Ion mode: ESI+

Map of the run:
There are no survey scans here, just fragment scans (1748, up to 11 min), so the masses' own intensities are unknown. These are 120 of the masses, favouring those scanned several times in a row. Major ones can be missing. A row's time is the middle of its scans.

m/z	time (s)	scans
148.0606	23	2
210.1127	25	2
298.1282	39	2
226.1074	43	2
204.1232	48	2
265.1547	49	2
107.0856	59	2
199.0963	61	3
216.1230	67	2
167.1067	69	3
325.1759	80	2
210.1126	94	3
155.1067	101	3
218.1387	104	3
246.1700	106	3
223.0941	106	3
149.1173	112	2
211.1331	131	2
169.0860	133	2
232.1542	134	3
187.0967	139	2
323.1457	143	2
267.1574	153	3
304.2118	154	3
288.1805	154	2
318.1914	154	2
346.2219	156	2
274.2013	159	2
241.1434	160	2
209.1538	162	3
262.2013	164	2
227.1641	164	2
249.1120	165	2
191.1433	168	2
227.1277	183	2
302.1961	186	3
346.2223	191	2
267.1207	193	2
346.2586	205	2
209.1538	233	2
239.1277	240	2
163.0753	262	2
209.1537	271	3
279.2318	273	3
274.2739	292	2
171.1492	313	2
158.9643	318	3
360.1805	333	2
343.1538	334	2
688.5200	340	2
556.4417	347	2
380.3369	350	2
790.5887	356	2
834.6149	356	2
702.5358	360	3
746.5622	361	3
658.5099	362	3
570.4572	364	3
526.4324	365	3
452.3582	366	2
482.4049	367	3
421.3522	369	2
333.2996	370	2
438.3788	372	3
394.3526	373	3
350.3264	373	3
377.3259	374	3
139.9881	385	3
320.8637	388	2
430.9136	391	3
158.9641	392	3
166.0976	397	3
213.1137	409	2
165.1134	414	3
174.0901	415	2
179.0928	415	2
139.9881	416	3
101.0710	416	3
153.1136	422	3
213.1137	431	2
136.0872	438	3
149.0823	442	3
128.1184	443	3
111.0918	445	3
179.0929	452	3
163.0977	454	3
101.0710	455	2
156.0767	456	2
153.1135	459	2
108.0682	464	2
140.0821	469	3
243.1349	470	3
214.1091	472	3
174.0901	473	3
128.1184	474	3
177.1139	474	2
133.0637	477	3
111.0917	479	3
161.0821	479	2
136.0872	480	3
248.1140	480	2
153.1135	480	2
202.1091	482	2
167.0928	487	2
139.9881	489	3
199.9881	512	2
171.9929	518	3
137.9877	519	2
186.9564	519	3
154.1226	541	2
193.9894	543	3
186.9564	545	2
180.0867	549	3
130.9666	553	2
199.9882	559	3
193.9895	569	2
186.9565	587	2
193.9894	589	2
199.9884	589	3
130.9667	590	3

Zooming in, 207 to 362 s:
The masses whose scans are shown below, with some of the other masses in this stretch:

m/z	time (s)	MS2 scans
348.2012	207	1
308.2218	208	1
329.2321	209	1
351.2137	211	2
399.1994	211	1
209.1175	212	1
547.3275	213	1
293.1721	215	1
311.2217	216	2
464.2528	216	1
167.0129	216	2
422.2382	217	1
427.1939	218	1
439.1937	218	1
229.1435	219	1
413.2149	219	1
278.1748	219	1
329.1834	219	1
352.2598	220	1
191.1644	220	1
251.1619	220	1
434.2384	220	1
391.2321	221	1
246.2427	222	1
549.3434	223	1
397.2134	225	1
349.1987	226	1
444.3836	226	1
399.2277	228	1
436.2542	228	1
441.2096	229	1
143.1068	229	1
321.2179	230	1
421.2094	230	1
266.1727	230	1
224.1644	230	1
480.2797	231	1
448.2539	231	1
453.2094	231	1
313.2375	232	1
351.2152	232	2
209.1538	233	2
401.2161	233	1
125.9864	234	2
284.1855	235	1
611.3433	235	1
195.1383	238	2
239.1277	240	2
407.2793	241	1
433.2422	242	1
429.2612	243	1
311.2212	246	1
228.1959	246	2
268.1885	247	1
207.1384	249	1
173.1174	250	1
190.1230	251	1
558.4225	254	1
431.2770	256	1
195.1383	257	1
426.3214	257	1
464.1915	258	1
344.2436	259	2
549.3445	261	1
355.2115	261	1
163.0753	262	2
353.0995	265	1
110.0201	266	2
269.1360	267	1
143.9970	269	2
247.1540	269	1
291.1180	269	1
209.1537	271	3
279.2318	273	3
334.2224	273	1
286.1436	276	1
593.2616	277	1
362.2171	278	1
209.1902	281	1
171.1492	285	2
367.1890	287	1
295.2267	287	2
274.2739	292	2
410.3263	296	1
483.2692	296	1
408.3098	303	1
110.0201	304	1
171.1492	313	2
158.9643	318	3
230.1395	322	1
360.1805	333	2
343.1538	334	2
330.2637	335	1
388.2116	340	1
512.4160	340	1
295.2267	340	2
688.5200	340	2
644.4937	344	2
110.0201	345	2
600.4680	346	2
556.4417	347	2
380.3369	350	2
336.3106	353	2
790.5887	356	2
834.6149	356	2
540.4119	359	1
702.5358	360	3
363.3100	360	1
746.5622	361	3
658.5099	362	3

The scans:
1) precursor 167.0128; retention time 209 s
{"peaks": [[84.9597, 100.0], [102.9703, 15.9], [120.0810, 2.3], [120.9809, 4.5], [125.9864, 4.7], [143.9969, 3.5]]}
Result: Reads as inorganic or metal-containing ion.

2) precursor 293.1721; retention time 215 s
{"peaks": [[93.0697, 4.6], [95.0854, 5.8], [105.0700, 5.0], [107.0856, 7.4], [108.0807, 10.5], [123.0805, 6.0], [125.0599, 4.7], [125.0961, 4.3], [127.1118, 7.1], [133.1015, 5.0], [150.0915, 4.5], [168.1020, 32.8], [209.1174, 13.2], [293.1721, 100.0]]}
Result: Likely formula C15H26O4 ([M+Na]+, ion C15H26NaO4+). This ion alone may not settle the call.
Peak formulas, by exact mass:
  293.1721 = C15H26NaO4+ precursor
  209.1174 = C12H17O3+
  133.1015 = C10H13+
  127.1118 = C8H15O+
  125.0961 = C8H13O+
  125.0599 = C7H9O2+
  123.0805 = C8H11O+
  107.0856 = C8H11+
  105.0700 = C8H9+
  95.0854 = C7H11+
  93.0697 = C7H9+

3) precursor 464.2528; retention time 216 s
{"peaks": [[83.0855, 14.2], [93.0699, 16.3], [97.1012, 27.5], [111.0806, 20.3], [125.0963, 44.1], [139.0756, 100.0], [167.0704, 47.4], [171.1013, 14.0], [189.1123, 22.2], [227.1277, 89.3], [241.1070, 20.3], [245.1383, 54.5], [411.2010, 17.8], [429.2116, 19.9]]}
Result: Small ions: 171.1013 C9H15O3+, 167.0704 C9H11O3+, 139.0756 C8H11O2+, 125.0963 C8H13O+, 111.0806 C7H11O+, 97.1012 C7H13+, 93.0699 C7H9+, 83.0855 C6H11+.

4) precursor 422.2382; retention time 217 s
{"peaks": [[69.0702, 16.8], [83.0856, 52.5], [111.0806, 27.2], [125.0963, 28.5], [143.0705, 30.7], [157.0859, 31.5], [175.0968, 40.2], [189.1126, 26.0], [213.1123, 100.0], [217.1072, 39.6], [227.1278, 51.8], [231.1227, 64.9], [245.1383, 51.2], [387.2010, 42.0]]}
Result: Tentative composition C19H36NO9+.
Peak formulas, by exact mass:
  387.2010 = C19H31O8+ loss of H2O + NH3
  245.1383 = C12H21O5+
  231.1227 = C11H19O5+
  227.1278 = C12H19O4+
  217.1072 = C10H17O5+
  213.1123 = C11H17O4+
  189.1126 = C9H17O4+
  175.0968 = C8H15O4+
  157.0859 = C8H13O3+
  143.0705 = C7H11O3+
  125.0963 = C8H13O+
  111.0806 = C7H11O+
  83.0856 = C6H11+
  69.0702 = C5H9+

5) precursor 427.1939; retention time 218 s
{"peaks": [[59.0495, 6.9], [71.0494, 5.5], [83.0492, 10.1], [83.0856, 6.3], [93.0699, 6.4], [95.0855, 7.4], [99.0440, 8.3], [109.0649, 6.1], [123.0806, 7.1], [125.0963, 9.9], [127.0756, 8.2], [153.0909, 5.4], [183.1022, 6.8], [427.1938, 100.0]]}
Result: Likely formula C19H32O9 ([M+Na]+, ion C19H32NaO9+). This scan alone may not settle the call.
Peak formulas, by exact mass:
  427.1938 = C19H32NaO9+ precursor
  183.1022 = C10H15O3+
  153.0909 = C9H13O2+
  127.0756 = C7H11O2+
  125.0963 = C8H13O+
  123.0806 = C8H11O+
  109.0649 = C7H9O+
  99.0440 = C5H7O2+
  95.0855 = C7H11+
  93.0699 = C7H9+
  83.0856 = C6H11+
  83.0492 = C5H7O+
  71.0494 = C4H7O+
  59.0495 = C3H7O+

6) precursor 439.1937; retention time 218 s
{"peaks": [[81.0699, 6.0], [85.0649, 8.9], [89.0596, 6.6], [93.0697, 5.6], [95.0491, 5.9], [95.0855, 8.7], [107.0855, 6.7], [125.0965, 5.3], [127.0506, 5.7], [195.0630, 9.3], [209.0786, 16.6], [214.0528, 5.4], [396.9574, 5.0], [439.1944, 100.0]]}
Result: Likely formula C20H32O9 ([M+Na]+, ion C20H32NaO9+). This scan alone may not settle the call.
Peak formulas, by exact mass:
  439.1944 = C20H32NaO9+ precursor
  209.0786 = C9H14NaO4+
  195.0630 = C8H12NaO4+
  125.0965 = C8H13O+
  107.0855 = C8H11+
  95.0855 = C7H11+
  95.0491 = C6H7O+
  93.0697 = C7H9+
  89.0596 = C4H9O2+
  85.0649 = C5H9O+
  81.0699 = C6H9+

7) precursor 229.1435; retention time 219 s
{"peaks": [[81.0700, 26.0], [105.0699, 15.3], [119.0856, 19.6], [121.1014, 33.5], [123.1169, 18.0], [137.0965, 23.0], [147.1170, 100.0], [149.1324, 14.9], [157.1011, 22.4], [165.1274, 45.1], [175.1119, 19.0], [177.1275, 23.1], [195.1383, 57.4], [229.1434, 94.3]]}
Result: A weak lead: FA 12:2;O2, C12H20O4, [M+H]+.
Peak formulas, by exact mass:
  229.1434 = C12H21O4+ precursor
  175.1119 = C12H15O+ loss of 3 H2O
  165.1274 = C11H17O+ loss of CH2O2 + H2O
  157.1011 = C12H13+
  149.1324 = C11H17+ loss of CH4O4
  147.1170 = C11H15+
  137.0965 = C9H13O+ loss of C3H8O3
  123.1169 = C9H15+
  121.1014 = C9H13+
  119.0856 = C9H11+
  105.0699 = C8H9+
  81.0700 = C6H9+

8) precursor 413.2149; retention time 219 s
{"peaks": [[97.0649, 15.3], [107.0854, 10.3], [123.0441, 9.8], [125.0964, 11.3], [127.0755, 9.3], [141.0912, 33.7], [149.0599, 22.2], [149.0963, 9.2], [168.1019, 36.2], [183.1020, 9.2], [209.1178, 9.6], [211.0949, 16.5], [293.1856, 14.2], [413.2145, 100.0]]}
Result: Likely formula C19H34O8 ([M+Na]+, ion C19H34NaO8+). This scan alone may not settle the call.
Peak formulas, by exact mass:
  413.2145 = C19H34NaO8+ precursor
  211.0949 = C9H16NaO4+
  209.1178 = C12H17O3+
  183.1020 = C10H15O3+
  149.0963 = C10H13O+
  149.0599 = C9H9O2+
  141.0912 = C8H13O2+
  127.0755 = C7H11O2+
  125.0964 = C8H13O+
  123.0441 = C7H7O2+
  107.0854 = C8H11+
  97.0649 = C6H9O+

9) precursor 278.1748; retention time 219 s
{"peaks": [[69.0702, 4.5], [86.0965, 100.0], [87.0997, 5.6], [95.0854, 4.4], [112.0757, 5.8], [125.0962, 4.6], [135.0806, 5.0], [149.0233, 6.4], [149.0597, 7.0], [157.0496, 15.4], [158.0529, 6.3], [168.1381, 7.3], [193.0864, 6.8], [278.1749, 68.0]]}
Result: [M+H]+ of C16H23NO3, probably O=C(CCCCc1ccc(O)c(O)c1)N1CCCCC1.
Chance of each structure for C16H23NO3 [M+H]+:
  O=C(CCCCc1ccc(O)c(O)c1)N1CCCCC1 (0.76)
  none of these (0.24)
Peak formulas, by exact mass:
  278.1749 = C16H24NO3+ precursor
  193.0864 = C11H13O3+ from *C(=O)CCCCc1ccc(O)c(O)c1
  168.1381 = C10H18NO+ from *CCCCC(=O)N1CCCCC1
  149.0597 = C9H9O2+
  149.0233 = C8H5O3+
  135.0806 = C9H11O+
  125.0962 = C8H13O+
  112.0757 = C6H10NO+ from *C(=O)N1CCCCC1
  95.0854 = C7H11+
  86.0965 = C5H12N+ from *N1CCCCC1
  69.0702 = C5H9+

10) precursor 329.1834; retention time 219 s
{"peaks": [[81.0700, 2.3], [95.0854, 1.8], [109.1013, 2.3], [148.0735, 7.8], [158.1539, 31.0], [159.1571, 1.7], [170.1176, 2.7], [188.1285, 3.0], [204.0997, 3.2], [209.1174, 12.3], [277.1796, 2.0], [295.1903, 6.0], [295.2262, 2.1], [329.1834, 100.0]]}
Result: Tentative composition C17H26N2NaO3+. This scan alone may not settle the call.
Peak formulas, by exact mass:
  329.1834 = C17H26N2NaO3+ precursor
  277.1796 = C17H25O3+ loss of HN2Na
  209.1174 = C12H17O3+
  204.0997 = C10H15NNaO2+
  188.1285 = C9H18NO3+
  170.1176 = C9H16NO2+
  158.1539 = C9H20NO+
  148.0735 = C7H11NNaO+
  109.1013 = C8H13+
  95.0854 = C7H11+
  81.0700 = C6H9+

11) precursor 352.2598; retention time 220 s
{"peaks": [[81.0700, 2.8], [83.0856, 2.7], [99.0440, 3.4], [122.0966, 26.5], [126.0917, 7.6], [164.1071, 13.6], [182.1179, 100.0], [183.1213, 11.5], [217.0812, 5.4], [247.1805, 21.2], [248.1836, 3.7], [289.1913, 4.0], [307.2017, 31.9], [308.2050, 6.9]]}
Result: Tentative composition C19H34N3O3+.
Peak formulas, by exact mass:
  307.2017 = C17H27N2O3+ loss of C2H7N
  289.1913 = C17H25N2O2+
  247.1805 = C15H23N2O+
  182.1179 = C10H16NO2+
  164.1071 = C10H14NO+
  126.0917 = C7H12NO+
  122.0966 = C8H12N+

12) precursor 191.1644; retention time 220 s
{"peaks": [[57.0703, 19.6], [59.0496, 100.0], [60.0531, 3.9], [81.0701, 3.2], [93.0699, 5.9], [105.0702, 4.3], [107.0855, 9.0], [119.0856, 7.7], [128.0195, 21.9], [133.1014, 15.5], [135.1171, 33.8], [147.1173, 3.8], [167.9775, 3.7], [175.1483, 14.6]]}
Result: Likely formula C10H22O3 ([M+H]+, ion C10H23O3+).
Chance of each structure for C10H22O3 [M+H]+:
  1-(1-butoxypropan-2-yloxy)propan-2-ol, CCCCOCC(C)OCC(C)O (0.17)
  none of these (0.83)
Peak formulas, by exact mass:
  107.0855 = C8H11+
  93.0699 = C7H9+
  59.0496 = C3H7O+
  57.0703 = C4H9+

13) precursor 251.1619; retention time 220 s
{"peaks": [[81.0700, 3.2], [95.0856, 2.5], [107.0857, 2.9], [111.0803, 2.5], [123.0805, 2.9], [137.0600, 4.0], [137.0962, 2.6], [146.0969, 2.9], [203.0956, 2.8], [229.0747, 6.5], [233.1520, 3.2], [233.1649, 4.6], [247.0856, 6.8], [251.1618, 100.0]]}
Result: Tentative composition C13H24NaO3+.
Peak formulas, by exact mass:
  251.1618 = C13H24NaO3+ precursor
  233.1520 = C13H22NaO2+ loss of H2O
  137.0962 = C9H13O+
  123.0805 = C8H11O+
  111.0803 = C7H11O+
  107.0857 = C8H11+
  95.0856 = C7H11+
  81.0700 = C6H9+

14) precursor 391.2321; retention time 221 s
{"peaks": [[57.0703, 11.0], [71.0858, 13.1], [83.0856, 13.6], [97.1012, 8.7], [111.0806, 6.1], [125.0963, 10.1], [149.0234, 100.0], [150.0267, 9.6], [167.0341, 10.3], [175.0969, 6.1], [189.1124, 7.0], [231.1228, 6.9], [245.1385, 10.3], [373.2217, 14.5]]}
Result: Comes out with scan 8, and together they fit one molecule, C19H34O8, as [M+Na]+ there and [M+H]+ here. The ion is then C19H35O8+.
Peak formulas, by exact mass:
  373.2217 = C19H33O7+ loss of H2O
  245.1385 = C12H21O5+
  231.1228 = C11H19O5+
  189.1124 = C9H17O4+
  175.0969 = C8H15O4+
  167.0341 = C8H7O4+
  149.0234 = C8H5O3+
  125.0963 = C8H13O+
  111.0806 = C7H11O+
  97.1012 = C7H13+
  83.0856 = C6H11+
  71.0858 = C5H11+
  57.0703 = C4H9+

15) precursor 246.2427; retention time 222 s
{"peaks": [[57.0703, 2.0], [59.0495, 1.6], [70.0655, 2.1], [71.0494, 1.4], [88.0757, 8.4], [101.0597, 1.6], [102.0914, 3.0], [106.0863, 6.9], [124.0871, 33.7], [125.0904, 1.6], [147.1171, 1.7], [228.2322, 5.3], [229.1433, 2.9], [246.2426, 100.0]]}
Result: Composition C14H32NO2+; not identified further.

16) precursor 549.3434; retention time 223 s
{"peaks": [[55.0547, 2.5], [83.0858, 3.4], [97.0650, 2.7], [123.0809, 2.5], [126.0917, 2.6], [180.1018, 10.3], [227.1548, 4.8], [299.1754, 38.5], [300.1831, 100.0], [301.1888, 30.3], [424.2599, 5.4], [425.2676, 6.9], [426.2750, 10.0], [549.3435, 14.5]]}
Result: Likely formula C32H44N4O4 ([M+H]+, ion C32H45N4O4+). This scan alone may not settle the call.
Peak formulas, by exact mass:
  549.3435 = C32H45N4O4+ precursor
  426.2750 = C25H36N3O3+
  424.2599 = C25H34N3O3+
  300.1831 = C18H24N2O2+•
  299.1754 = C18H23N2O2+
  227.1548 = C15H19N2+
  180.1018 = C10H14NO2+

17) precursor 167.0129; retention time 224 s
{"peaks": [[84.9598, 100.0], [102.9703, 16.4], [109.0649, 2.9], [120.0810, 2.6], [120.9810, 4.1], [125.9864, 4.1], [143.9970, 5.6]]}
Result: Reads as inorganic or metal-containing ion.

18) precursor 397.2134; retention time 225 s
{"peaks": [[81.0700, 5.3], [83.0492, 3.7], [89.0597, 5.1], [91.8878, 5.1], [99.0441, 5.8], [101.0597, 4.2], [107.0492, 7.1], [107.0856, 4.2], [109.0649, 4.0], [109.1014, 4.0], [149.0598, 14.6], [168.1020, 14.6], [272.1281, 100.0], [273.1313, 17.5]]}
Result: Tentative composition C23H29N2O4+. This scan alone may not settle the call.
Peak formulas, by exact mass:
  272.1281 = C16H18NO3+
  168.1020 = C9H14NO2+
  149.0598 = C9H9O2+
  107.0856 = C8H11+
  107.0492 = C7H7O+
  101.0597 = C5H9O2+
  99.0441 = C5H7O2+
  81.0700 = C6H9+

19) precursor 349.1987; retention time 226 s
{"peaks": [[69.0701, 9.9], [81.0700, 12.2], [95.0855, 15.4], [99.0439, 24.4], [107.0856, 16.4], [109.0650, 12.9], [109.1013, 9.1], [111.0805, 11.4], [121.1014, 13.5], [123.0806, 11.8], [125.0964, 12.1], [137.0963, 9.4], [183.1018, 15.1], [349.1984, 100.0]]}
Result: Tentative composition C18H30NaO5+. This ion alone may not settle the call.
Peak formulas, by exact mass:
  349.1984 = C18H30NaO5+ precursor
  183.1018 = C10H15O3+
  137.0963 = C9H13O+
  125.0964 = C8H13O+
  123.0806 = C8H11O+
  121.1014 = C9H13+
  111.0805 = C7H11O+
  109.1013 = C8H13+
  109.0650 = C7H9O+
  107.0856 = C8H11+
  99.0439 = C5H7O2+
  95.0855 = C7H11+
  81.0700 = C6H9+
  69.0701 = C5H9+

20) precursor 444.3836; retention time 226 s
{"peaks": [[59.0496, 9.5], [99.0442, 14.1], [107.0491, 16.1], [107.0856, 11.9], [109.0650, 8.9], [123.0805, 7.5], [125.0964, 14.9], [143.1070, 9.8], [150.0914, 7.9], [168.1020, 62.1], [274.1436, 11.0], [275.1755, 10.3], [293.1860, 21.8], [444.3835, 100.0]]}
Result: Small ions: 168.1020 C9H14NO2+, 150.0914 C9H12NO+, 143.1070 C8H15O2+, 125.0964 C8H13O+, 123.0805 C8H11O+, 109.0650 C7H9O+, 107.0856 C8H11+, 107.0491 C7H7O+, 99.0442 C5H7O2+, 59.0496 C3H7O+.

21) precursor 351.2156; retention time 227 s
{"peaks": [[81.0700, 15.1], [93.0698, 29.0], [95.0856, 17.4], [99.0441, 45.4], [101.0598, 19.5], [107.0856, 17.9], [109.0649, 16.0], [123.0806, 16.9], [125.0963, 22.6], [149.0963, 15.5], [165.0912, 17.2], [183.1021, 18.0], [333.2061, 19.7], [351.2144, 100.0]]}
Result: Losses from the precursor: H2O to 333.2061. Ranked ion formulas (unconfirmed): C20H31O5+ 0.86. Under C20H31O5+: peaks explained: 333.2061 C20H29O4+, 183.1021 C10H15O3+, 165.0912 C10H13O2+, 149.0963 C10H13O+, 125.0963 C8H13O+, 123.0806 C8H11O+, 109.0649 C7H9O+, 107.0856 C8H11+, 101.0598 C5H9O2+, 99.0441 C5H7O2+, 95.0856 C7H11+, 93.0698 C7H9+, 81.0700 C6H9+. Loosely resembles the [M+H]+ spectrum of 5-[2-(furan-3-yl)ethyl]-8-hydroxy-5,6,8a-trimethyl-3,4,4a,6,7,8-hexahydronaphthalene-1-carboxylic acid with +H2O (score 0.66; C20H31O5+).

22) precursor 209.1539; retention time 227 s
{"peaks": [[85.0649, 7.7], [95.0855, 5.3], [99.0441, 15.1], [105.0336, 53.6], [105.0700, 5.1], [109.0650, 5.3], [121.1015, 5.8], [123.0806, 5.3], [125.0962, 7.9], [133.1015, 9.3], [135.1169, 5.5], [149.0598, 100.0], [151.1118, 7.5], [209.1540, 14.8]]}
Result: Tentative composition C13H21O2+. Much of the strong signal is not assigned to this ion.

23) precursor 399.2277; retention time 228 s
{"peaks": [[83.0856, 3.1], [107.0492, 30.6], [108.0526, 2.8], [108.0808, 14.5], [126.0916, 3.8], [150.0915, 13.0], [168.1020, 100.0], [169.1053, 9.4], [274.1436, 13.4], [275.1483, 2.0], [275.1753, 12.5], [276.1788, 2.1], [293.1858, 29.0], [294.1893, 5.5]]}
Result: Likely formula C23H30N2O4 ([M+H]+, ion C23H31N2O4+).
Peak formulas, by exact mass:
  293.1858 = C16H25N2O3+
  275.1753 = C16H23N2O2+
  274.1436 = C16H20NO3+
  168.1020 = C9H14NO2+
  150.0915 = C9H12NO+
  108.0808 = C7H10N+
  107.0492 = C7H7O+

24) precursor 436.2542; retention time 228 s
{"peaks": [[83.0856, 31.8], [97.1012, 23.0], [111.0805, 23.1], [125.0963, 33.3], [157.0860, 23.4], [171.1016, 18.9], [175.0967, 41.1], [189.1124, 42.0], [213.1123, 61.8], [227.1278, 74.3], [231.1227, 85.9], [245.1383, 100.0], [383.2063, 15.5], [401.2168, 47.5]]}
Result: Tentative composition C20H38NO9+.
Peak formulas, by exact mass:
  401.2168 = C20H33O8+ loss of H2O + NH3
  383.2063 = C20H31O7+ loss of 2 H2O + NH3
  245.1383 = C12H21O5+
  231.1227 = C11H19O5+
  227.1278 = C12H19O4+
  213.1123 = C11H17O4+
  189.1124 = C9H17O4+
  175.0967 = C8H15O4+
  171.1016 = C9H15O3+
  157.0860 = C8H13O3+
  125.0963 = C8H13O+
  111.0805 = C7H11O+
  97.1012 = C7H13+
  83.0856 = C6H11+

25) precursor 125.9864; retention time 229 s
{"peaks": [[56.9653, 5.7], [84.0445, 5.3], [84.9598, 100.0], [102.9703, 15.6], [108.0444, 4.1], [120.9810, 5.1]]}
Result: Likely calcium adduct ion: CaC3H4NO2+.

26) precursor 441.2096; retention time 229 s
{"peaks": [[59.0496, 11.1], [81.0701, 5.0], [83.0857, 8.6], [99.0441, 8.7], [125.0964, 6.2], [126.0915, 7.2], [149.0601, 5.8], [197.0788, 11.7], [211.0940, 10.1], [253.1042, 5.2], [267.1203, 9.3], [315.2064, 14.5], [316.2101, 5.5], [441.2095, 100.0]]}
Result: Tentative composition C20H34NaO9+. This scan alone may not settle the call.
Peak formulas, by exact mass:
  441.2095 = C20H34NaO9+ precursor
  267.1203 = C12H20NaO5+
  253.1042 = C11H18NaO5+
  211.0940 = C9H16NaO4+
  197.0788 = C8H14NaO4+
  149.0601 = C9H9O2+
  125.0964 = C8H13O+
  99.0441 = C5H7O2+
  83.0857 = C6H11+
  81.0701 = C6H9+
  59.0496 = C3H7O+

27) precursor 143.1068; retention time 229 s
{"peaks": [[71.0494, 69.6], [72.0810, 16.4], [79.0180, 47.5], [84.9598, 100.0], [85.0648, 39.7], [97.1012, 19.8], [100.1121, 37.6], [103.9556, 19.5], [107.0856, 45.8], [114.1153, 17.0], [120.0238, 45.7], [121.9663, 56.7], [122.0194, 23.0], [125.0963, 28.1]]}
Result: Tentative composition C8H15O2+. Much of the strong signal is not assigned to this ion.

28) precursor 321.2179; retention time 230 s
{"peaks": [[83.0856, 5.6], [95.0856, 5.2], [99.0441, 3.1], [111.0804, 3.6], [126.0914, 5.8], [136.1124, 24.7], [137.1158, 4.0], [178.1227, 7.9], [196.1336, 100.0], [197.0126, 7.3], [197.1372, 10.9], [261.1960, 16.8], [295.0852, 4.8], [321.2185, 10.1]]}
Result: Tentative composition C18H29N2O3+. This scan alone may not settle the call.
Peak formulas, by exact mass:
  321.2185 = C18H29N2O3+ precursor
  261.1960 = C16H25N2O+ loss of C2H4O2
  196.1336 = C11H18NO2+
  178.1227 = C11H16NO+
  136.1124 = C9H14N+
  126.0914 = C7H12NO+
  95.0856 = C7H11+
  83.0856 = C6H11+

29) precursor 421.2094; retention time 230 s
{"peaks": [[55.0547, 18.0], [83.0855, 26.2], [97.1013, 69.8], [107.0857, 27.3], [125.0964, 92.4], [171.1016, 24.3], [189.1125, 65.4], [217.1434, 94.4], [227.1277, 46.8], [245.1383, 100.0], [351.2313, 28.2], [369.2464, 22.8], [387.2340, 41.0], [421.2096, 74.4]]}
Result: Elutes with scan 23, and together they fit one molecule, C23H30N2O4, as [M+H]+ there and [M+Na]+ here. So this ion is probably C23H30N2NaO4+.
Peak formulas, by exact mass:
  421.2096 = C23H30N2NaO4+ precursor
  245.1383 = C13H20NNaO2+•
  227.1277 = C12H19O4+
  217.1434 = C11H21O4+
  189.1125 = C9H17O4+
  171.1016 = C9H15O3+
  125.0964 = C8H13O+
  107.0857 = C8H11+
  97.1013 = C7H13+
  83.0855 = C6H11+
  55.0547 = C4H7+

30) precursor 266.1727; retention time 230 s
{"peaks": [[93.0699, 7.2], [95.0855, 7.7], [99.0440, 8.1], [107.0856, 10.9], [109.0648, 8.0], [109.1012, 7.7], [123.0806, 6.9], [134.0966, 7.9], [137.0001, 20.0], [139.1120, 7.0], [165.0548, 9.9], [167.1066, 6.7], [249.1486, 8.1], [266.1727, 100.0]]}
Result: Small ions: 139.1120 C9H15O+, 109.1012 C8H13+, 99.0440 C5H7O2+, 95.0855 C7H11+.

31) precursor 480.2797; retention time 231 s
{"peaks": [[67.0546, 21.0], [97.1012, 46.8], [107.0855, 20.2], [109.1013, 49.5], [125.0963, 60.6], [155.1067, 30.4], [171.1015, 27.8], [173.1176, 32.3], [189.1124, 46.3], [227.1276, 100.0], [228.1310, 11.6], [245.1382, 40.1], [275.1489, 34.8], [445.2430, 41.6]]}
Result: Tentative composition C22H42NO10+.
Peak formulas, by exact mass:
  445.2430 = C22H37O9+ loss of H2O + NH3
  275.1489 = C13H23O6+
  245.1382 = C12H21O5+
  227.1276 = C12H19O4+
  189.1124 = C9H17O4+
  173.1176 = C9H17O3+
  171.1015 = C9H15O3+
  155.1067 = C9H15O2+
  125.0963 = C8H13O+
  109.1013 = C8H13+
  107.0855 = C8H11+
  97.1012 = C7H13+
  67.0546 = C5H7+

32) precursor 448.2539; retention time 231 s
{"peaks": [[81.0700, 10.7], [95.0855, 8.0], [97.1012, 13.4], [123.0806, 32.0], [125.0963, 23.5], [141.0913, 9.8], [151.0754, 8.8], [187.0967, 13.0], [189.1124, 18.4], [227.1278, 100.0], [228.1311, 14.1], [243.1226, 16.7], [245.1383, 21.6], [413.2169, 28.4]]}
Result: Tentative composition C21H38NO9+.
Peak formulas, by exact mass:
  413.2169 = C21H33O8+ loss of H2O + NH3
  245.1383 = C12H21O5+
  243.1226 = C12H19O5+
  227.1278 = C12H19O4+
  189.1124 = C9H17O4+
  187.0967 = C9H15O4+
  151.0754 = C9H11O2+
  141.0913 = C8H13O2+
  125.0963 = C8H13O+
  123.0806 = C8H11O+
  97.1012 = C7H13+
  95.0855 = C7H11+
  81.0700 = C6H9+

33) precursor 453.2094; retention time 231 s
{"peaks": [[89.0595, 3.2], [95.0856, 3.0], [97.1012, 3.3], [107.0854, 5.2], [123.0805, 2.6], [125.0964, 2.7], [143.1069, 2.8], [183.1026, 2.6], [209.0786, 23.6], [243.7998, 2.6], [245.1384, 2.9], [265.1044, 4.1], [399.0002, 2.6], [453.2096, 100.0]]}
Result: Tentative composition C21H34NaO9+.
Peak formulas, by exact mass:
  453.2096 = C21H34NaO9+ precursor
  265.1044 = C12H18NaO5+
  245.1384 = C12H21O5+
  209.0786 = C9H14NaO4+
  183.1026 = C10H15O3+
  143.1069 = C8H15O2+
  125.0964 = C8H13O+
  123.0805 = C8H11O+
  107.0854 = C8H11+
  97.1012 = C7H13+
  95.0856 = C7H11+
  89.0595 = C4H9O2+

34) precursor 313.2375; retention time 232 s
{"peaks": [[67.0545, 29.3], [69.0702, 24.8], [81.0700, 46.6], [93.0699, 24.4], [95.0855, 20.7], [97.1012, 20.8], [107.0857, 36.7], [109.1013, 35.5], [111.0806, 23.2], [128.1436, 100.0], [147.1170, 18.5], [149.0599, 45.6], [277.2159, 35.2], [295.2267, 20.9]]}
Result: Likely formula C18H32O4 ([M+H]+, ion C18H33O4+).
Peak formulas, by exact mass:
  295.2267 = C18H31O3+ loss of H2O
  277.2159 = C18H29O2+ loss of 2 H2O
  149.0599 = C9H9O2+
  147.1170 = C11H15+
  111.0806 = C7H11O+
  109.1013 = C8H13+
  107.0857 = C8H11+
  97.1012 = C7H13+
  95.0855 = C7H11+
  93.0699 = C7H9+
  81.0700 = C6H9+
  69.0702 = C5H9+
  67.0545 = C5H7+

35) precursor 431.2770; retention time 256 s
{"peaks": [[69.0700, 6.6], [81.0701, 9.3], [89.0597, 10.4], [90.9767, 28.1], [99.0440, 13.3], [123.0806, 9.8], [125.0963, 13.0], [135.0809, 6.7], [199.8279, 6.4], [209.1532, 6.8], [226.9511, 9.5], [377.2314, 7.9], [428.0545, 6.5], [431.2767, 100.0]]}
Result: Tentative composition C24H40NaO5+. This scan alone may not settle the call.
Peak formulas, by exact mass:
  431.2767 = C24H40NaO5+ precursor
  209.1532 = C13H21O2+
  135.0809 = C9H11O+
  125.0963 = C8H13O+
  123.0806 = C8H11O+
  99.0440 = C5H7O2+
  81.0701 = C6H9+
  69.0700 = C5H9+

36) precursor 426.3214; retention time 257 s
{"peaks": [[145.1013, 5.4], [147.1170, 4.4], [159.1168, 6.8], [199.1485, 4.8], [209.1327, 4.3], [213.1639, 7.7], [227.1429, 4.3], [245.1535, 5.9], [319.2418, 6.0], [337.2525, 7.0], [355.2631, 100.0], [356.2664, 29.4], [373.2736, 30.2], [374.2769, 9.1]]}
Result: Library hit: cholic acid; C24H40O5; [M+NH4]+; CC(CCC(=O)O)C1CCC2C3C(O)CC4CC(O)CCC4(C)C3CC(O)C12C.
Peak formulas, by exact mass:
  373.2736 = C24H37O3+ loss of 2 H2O + NH3
  355.2631 = C24H35O2+
  337.2525 = C24H33O+
  227.1429 = C16H19O+
  213.1639 = C16H21+
  209.1327 = C16H17+
  199.1485 = C15H19+
  159.1168 = C12H15+
  147.1170 = C11H15+
  145.1013 = C11H13+

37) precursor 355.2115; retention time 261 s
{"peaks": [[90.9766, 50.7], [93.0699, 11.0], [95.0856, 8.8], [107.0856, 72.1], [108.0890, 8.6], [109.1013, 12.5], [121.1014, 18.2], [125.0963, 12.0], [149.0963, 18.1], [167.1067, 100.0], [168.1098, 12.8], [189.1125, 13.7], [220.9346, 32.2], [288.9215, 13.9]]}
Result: Likely formula C19H30O6 ([M+H]+, ion C19H31O6+).
Peak formulas, by exact mass:
  189.1125 = C9H17O4+
  167.1067 = C10H15O2+
  149.0963 = C10H13O+
  125.0963 = C8H13O+
  121.1014 = C9H13+
  109.1013 = C8H13+
  107.0856 = C8H11+
  95.0856 = C7H11+
  93.0699 = C7H9+

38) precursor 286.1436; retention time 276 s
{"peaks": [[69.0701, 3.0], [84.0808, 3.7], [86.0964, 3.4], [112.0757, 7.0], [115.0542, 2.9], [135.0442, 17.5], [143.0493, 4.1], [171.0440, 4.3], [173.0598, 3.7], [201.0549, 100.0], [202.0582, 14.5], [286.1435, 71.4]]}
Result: Neutral formula C17H19NO3 ([M+H]+); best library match Piperine, SMILES O=C(C=CC=Cc1ccc2c(c1)OCO2)N1CCCCC1.
Peak formulas, by exact mass:
  286.1435 = C17H20NO3+ precursor
  201.0549 = C12H9O3+ from *C(=O)C=CC=Cc1ccc2c(c1)OCO2
  173.0598 = C11H9O2+ from *C=CC=Cc1ccc2c(c1)OCO2
  171.0440 = C11H7O2+
  143.0493 = C10H7O+
  135.0442 = C8H7O2+
  115.0542 = C9H7+
  112.0757 = C6H10NO+ from *C(=O)N1CCCCC1
  86.0964 = C5H12N+ from *N1CCCCC1
  84.0808 = C5H10N+ tetrahydropyridinium (piperidine type)

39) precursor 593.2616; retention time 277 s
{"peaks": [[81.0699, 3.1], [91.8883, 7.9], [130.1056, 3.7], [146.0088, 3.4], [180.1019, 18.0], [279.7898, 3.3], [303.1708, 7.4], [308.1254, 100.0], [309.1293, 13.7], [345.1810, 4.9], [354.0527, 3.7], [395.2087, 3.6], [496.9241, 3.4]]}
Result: Elutes with scan 38, and together they fit one molecule, C17H19NO3, as [M+H]+ there and [2M+Na]+ here. [2M+Na]+ of C17H19NO3, probably Piperine, O=C(C=CC=Cc1ccc2c(c1)OCO2)N1CCCCC1. This ion alone may not settle the call.
Peak formulas, by exact mass:
  345.1810 = C19H25N2O4+
  308.1254 = C17H19NNaO3+
  303.1708 = C17H23N2O3+
  180.1019 = C10H14NO2+

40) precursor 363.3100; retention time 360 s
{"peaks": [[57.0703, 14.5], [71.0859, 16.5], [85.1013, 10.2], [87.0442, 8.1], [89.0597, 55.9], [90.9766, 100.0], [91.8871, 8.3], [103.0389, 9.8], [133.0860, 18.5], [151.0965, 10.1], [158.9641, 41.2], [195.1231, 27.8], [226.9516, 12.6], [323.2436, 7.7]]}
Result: Likely formula C20H42O5 ([M+H]+, ion C20H43O5+). Much of the strong signal is not assigned to this ion.

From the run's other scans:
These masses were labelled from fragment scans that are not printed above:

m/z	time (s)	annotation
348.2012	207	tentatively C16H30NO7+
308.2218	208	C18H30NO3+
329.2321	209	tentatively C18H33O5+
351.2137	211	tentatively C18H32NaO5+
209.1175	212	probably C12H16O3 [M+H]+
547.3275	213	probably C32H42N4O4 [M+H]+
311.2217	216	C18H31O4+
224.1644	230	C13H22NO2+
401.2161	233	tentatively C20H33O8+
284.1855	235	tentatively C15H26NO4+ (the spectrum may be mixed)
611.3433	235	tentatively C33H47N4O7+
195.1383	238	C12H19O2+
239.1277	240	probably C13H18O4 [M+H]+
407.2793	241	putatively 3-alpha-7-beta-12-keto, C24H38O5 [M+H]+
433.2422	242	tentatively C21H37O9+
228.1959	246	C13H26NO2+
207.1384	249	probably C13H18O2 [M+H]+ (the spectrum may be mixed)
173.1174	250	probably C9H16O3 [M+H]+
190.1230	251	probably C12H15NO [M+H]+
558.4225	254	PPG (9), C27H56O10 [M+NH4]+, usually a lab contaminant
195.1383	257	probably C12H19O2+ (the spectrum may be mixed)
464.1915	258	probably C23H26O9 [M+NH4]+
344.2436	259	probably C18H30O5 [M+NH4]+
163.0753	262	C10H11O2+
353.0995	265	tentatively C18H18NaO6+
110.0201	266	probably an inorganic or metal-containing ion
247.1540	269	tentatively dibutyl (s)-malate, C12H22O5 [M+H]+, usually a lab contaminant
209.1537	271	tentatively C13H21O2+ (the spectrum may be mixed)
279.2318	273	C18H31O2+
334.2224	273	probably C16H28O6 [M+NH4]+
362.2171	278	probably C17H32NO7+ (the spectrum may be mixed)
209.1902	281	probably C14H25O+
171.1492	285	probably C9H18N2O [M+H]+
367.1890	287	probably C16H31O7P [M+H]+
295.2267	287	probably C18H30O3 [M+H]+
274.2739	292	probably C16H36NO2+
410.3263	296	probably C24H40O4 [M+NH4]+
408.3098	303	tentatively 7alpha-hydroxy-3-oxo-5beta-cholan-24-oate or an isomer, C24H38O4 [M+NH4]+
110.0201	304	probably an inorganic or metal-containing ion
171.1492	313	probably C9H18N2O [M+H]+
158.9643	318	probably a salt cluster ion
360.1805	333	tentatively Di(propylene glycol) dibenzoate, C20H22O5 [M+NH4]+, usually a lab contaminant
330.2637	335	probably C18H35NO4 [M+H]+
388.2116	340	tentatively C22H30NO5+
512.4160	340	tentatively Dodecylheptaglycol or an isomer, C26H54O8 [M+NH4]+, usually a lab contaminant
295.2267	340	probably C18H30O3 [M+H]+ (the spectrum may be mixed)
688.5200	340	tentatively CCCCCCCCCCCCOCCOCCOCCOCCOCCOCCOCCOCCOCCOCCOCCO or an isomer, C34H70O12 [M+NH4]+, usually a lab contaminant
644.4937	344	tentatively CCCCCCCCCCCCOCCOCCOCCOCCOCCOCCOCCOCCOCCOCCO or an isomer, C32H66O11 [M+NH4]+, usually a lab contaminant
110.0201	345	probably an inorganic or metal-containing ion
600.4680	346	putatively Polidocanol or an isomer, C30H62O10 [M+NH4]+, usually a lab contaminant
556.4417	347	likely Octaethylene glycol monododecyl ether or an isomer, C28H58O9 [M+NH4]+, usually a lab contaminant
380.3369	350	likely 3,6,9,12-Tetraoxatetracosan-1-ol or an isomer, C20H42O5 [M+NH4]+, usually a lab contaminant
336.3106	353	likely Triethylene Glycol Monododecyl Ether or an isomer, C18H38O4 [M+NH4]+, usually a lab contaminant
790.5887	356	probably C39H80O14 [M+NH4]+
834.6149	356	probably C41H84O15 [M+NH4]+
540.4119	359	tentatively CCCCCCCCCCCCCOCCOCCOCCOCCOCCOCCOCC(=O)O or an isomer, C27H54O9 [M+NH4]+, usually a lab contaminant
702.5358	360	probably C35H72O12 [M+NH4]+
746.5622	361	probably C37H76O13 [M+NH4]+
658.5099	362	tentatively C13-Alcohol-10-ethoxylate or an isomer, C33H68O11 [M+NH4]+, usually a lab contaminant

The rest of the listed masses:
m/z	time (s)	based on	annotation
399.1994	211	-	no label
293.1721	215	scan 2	probably C15H26O4 [M+Na]+
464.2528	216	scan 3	no label
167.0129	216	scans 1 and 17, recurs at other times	probably an inorganic or metal-containing ion (perhaps background, or a peak's tail)
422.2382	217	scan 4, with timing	probably [M+NH4]+ of the molecule that gives 427.1939 (C19H32O9)
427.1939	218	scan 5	probably C19H32O9 [M+Na]+
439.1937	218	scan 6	probably C20H32O9 [M+Na]+
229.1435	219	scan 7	tentatively FA 12:2;O2, C12H20O4 [M+H]+
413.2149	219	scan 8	probably C19H34O8 [M+Na]+
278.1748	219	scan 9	likely O=C(CCCCc1ccc(O)c(O)c1)N1CCCCC1, C16H23NO3 [M+H]+
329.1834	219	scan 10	tentatively C17H26N2NaO3+
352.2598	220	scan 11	tentatively C19H34N3O3+
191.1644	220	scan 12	probably C10H22O3 [M+H]+
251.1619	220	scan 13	tentatively C13H24NaO3+
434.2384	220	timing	probably [M+NH4]+ of the molecule that gives 439.1937 (C20H32O9)
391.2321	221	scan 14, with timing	probably [M+H]+ of the molecule that gives 413.2149 (C19H34O8)
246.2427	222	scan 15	probably C14H32NO2+
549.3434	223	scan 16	probably C32H44N4O4 [M+H]+
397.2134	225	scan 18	tentatively C23H29N2O4+
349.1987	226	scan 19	tentatively C18H30NaO5+
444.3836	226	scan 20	no label
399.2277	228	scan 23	probably C23H30N2O4 [M+H]+
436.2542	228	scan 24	tentatively C20H38NO9+
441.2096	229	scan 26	tentatively C20H34NaO9+
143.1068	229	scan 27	tentatively C8H15O2+ (the spectrum may be mixed)
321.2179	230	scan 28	tentatively C18H29N2O3+
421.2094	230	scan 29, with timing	probably [M+Na]+ of the molecule that gives 399.2277 (C23H30N2O4)
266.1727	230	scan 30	no label
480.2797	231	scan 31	tentatively C22H42NO10+
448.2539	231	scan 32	tentatively C21H38NO9+
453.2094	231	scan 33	tentatively C21H34NaO9+
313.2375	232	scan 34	probably C18H32O4 [M+H]+
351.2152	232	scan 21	no label
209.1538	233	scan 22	tentatively C13H21O2+ (the spectrum may be mixed)
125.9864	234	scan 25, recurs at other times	probably a calcium adduct ion (perhaps background, or a peak's tail)
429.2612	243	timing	probably [M+Na]+ of the molecule that gives 407.2793 (putatively 3-alpha-7-beta-12-keto)
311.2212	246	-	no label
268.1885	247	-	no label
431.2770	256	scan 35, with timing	probably [M+Na]+ of the molecule that gives 426.3214 (putatively cholic acid)
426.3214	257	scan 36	putatively cholic acid, C24H40O5 [M+NH4]+
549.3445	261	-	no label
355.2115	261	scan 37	probably C19H30O6 [M+H]+
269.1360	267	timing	probably [M+Na]+ of the molecule that gives 247.1540 (tentatively dibutyl (s)-malate), usually a lab contaminant
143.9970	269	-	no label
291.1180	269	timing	probably [M+2Na-H]+ of the molecule that gives 247.1540 (tentatively dibutyl (s)-malate), usually a lab contaminant
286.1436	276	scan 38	putatively Piperine, C17H19NO3 [M+H]+
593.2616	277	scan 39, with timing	probably [2M+Na]+ of the molecule that gives 286.1436 (putatively Piperine)
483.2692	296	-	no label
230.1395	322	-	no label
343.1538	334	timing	probably [M+H]+ of the molecule that gives 360.1805 (tentatively Di(propylene glycol) dibenzoate), usually a lab contaminant
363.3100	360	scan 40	probably C20H42O5 [M+H]+ (the spectrum may be mixed)

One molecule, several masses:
- At 218 s, 2 masses probably come from one molecule, C19H32O9: 427.1939 [M+Na]+ and 422.2382 [M+NH4]+.
- At 218 s, 2 masses probably come from one molecule, C20H32O9: 439.1937 [M+Na]+ and 434.2384 [M+NH4]+.
- At 219 s, 2 masses probably come from one molecule, C19H34O8: 413.2149 [M+Na]+ and 391.2321 [M+H]+.
- At 228 s, 2 masses probably come from one molecule, C23H30N2O4: 399.2277 [M+H]+ and 421.2094 [M+Na]+.
- At 241 s, 2 masses probably come from one molecule, putatively 3-alpha-7-beta-12-keto (C24H38O5): 407.2793 [M+H]+ and 429.2612 [M+Na]+.
- At 257 s, 2 masses probably come from one molecule, putatively cholic acid (C24H40O5): 426.3214 [M+NH4]+ and 431.2770 [M+Na]+.
- At 269 s, 3 masses probably come from one molecule, tentatively dibutyl (s)-malate (C12H22O5), usually a lab contaminant: 247.1540 [M+H]+, 269.1360 [M+Na]+ and 291.1180 [M+2Na-H]+.
- At 276 s, 2 masses probably come from one molecule, putatively Piperine (C17H19NO3): 286.1436 [M+H]+ and 593.2616 [2M+Na]+.
- At 333 s, 2 masses probably come from one molecule, tentatively Di(propylene glycol) dibenzoate (C20H22O5), usually a lab contaminant: 360.1805 [M+NH4]+ and 343.1538 [M+H]+.